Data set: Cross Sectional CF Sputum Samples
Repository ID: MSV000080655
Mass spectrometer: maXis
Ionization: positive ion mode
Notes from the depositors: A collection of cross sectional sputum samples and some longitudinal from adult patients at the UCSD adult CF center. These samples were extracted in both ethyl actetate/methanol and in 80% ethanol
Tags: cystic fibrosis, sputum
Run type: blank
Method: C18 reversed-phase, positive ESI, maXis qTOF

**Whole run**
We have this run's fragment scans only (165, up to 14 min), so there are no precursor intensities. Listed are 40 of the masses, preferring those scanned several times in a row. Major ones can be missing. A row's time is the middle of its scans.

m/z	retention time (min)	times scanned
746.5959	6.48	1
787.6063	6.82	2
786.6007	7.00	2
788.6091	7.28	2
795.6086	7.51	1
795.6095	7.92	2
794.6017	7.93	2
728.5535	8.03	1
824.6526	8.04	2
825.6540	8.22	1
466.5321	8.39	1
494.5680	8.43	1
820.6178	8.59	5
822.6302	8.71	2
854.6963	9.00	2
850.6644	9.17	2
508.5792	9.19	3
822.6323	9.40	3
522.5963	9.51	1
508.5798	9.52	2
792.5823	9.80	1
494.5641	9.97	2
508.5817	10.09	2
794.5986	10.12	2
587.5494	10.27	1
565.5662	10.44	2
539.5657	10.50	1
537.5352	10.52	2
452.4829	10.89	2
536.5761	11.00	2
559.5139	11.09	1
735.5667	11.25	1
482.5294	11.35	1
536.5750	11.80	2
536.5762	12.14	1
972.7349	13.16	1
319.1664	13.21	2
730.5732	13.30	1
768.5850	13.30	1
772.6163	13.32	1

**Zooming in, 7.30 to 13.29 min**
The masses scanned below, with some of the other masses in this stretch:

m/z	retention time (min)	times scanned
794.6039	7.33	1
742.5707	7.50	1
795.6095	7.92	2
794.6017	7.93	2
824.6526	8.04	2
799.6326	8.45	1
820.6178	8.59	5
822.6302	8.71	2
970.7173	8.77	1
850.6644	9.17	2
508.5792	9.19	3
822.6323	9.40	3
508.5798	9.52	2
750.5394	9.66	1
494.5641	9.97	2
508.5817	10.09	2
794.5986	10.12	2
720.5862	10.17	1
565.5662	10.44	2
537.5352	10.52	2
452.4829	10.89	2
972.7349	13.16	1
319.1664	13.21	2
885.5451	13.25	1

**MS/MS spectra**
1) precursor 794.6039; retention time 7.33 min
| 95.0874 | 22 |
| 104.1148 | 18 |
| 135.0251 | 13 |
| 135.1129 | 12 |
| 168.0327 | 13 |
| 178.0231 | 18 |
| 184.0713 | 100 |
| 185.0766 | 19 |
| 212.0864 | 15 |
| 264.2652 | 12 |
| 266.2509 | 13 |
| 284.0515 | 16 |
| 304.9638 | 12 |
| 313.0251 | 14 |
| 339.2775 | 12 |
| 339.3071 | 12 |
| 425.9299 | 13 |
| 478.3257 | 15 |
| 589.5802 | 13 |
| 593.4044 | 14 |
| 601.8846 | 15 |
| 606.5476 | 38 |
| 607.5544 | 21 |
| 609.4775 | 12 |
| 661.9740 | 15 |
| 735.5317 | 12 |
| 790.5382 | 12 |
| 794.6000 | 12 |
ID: Composition C44H86NNaO7P+; not identified further. Likely class: Glycerophospholipids. Another ion of the same compound would help confirm this.
Peak assignments: 178.0231 C3H10NNaO4P+ | 264.2652 C16H35NNa+ | 606.5476 C38H72NO4+ | 735.5317 C41H77NaO7P+ | 794.6000 C44H86NNaO7P+ (precursor)

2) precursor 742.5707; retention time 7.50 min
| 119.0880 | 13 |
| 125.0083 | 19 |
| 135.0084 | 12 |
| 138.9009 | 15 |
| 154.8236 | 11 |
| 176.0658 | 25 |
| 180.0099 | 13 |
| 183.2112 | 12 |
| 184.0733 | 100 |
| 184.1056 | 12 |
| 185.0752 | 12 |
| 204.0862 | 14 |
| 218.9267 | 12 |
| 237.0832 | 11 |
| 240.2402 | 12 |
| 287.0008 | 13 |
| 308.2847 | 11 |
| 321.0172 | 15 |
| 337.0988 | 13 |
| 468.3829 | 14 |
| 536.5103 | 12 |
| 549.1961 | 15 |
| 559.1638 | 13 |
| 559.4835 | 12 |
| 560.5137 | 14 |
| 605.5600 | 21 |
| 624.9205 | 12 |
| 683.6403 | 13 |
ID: Lipid: PC O-34:3 (C42H80NO7P, [M+H]+). Sum composition; the individual chains are not resolved.
Peak assignments: 183.2112 C13H27+ | 468.3829 C24H55NO5P+ | 560.5137 C33H71NO3P+ | 605.5600 C36H78O4P+

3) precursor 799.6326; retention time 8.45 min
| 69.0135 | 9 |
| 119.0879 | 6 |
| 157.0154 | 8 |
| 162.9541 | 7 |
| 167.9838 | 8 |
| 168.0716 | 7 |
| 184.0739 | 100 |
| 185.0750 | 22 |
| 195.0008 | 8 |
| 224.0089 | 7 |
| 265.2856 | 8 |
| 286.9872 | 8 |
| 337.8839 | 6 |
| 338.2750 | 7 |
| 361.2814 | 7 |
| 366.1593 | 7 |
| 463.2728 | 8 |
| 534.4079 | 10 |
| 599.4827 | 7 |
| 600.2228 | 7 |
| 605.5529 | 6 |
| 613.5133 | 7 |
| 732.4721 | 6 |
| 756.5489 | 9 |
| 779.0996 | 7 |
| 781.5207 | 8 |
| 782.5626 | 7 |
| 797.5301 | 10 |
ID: Tentative composition C45H88N2O7P+.
Peak assignments: 162.9541 C2N2O5P+ | 599.4827 C35H68O5P+

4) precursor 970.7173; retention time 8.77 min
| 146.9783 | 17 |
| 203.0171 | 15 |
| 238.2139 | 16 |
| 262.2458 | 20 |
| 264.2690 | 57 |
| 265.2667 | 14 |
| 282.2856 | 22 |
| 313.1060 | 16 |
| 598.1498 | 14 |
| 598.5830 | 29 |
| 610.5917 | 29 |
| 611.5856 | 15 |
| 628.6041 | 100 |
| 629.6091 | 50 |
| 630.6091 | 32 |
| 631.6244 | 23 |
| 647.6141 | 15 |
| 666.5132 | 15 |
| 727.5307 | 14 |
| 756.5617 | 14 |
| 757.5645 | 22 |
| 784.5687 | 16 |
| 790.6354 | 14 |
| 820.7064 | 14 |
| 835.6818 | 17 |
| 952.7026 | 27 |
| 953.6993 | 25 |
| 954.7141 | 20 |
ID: Likely formula C54H99NO13 ([M+H]+, ion C54H100NO13+). Likely class: Sphingolipids.
Peak assignments: 264.2690 C18H34N+ | 313.1060 C18H17O5+ | 610.5917 C42H76NO+ | 628.6041 C42H78NO2+ | 629.6091 C39H81O5+ | 666.5132 C35H72NO10+ | 727.5307 C41H75O10+ | 756.5617 C42H78NO10+ | 757.5645 C39H81O13+ | 784.5687 C44H80O11+• | 820.7064 C50H94NO7+ | 835.6818 C47H95O11+ | 952.7026 C54H98NO12+

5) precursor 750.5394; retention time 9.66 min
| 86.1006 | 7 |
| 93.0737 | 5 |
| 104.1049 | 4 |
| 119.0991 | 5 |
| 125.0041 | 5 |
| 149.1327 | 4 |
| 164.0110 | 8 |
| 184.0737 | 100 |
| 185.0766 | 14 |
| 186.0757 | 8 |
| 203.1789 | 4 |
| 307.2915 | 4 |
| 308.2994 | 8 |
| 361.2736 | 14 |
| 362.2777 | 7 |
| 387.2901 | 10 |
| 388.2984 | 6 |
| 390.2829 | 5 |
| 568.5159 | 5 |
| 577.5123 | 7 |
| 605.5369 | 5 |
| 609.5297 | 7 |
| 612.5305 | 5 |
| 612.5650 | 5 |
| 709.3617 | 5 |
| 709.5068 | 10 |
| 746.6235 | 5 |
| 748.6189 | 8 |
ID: Tentative composition C43H77NO7P+. Likely class: Glycerophospholipids.
Peak assignments: 149.1327 C11H17+ | 164.0110 C4H7NO4P+ | 203.1789 C15H23+ | 361.2736 C23H37O3+ | 387.2901 C25H39O3+

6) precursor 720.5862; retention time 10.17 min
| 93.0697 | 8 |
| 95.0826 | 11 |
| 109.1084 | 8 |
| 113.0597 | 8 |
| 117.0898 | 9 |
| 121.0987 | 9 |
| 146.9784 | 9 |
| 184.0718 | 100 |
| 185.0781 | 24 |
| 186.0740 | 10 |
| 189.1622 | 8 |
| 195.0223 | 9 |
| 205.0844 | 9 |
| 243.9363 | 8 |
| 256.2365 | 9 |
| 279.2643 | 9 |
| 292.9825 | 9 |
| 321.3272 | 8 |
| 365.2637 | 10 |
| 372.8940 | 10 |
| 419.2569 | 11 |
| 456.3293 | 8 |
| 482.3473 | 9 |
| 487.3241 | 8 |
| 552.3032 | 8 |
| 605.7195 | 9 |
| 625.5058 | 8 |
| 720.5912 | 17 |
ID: Tentative composition C40H83NO7P+. Likely class: Glycerophospholipids.
Peak assignments: 93.0697 C7H9+ | 113.0597 C6H9O2+ | 117.0898 C6H13O2+ | 205.0844 C12H13O3+ | 720.5912 C40H83NO7P+ (precursor)

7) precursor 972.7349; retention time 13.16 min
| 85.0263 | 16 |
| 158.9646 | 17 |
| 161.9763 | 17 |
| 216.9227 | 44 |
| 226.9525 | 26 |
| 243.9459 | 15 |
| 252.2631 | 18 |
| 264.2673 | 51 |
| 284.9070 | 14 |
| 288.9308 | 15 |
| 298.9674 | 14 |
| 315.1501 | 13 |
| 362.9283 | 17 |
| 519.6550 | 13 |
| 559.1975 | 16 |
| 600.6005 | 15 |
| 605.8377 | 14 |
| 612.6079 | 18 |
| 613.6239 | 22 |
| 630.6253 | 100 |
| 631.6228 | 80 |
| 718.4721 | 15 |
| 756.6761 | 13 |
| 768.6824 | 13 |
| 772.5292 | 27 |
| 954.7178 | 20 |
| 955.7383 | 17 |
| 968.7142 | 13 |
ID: Tentative composition C54H102NO13+.

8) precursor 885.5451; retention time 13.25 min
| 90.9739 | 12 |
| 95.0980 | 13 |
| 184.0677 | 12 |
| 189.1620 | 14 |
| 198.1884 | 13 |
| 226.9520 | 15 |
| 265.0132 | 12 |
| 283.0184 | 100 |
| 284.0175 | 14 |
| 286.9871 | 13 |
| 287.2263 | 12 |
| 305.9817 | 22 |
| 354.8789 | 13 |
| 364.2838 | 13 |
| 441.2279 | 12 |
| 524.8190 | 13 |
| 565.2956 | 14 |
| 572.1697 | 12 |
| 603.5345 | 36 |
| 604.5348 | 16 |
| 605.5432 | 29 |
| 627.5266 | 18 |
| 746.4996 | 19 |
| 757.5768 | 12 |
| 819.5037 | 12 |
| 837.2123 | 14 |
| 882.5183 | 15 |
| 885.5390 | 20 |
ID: Probably PI 36:2, C45H83O13P, as [M+Na]+.
Peak assignments: 283.0184 C6H13NaO9P+ | 284.0175 C11H8O9+• | 441.2279 C26H33O6+ | 746.4996 C43H70O10+• | 885.5390 C45H83NaO13P+ (precursor)

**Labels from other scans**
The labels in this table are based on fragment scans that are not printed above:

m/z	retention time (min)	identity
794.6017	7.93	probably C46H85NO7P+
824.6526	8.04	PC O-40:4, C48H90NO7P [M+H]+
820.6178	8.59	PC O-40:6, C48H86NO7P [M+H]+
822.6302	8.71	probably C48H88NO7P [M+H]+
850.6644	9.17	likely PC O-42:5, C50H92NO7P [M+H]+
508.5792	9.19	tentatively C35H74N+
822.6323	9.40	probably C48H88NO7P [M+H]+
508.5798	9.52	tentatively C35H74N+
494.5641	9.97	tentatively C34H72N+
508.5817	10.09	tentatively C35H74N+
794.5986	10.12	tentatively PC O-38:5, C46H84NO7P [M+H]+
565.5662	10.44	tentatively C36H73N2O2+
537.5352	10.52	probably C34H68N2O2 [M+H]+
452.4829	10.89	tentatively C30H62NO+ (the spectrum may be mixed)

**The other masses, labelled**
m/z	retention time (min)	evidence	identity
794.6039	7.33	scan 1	probably C44H86NNaO7P+
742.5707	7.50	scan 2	PC O-34:3, C42H80NO7P [M+H]+
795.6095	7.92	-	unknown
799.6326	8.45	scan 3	tentatively C45H88N2O7P+
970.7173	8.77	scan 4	probably C54H99NO13 [M+H]+
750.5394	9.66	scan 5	tentatively C43H77NO7P+
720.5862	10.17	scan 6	tentatively C40H83NO7P+
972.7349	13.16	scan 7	tentatively C54H102NO13+
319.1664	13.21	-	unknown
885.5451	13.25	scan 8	likely PI 36:2, C45H83O13P [M+Na]+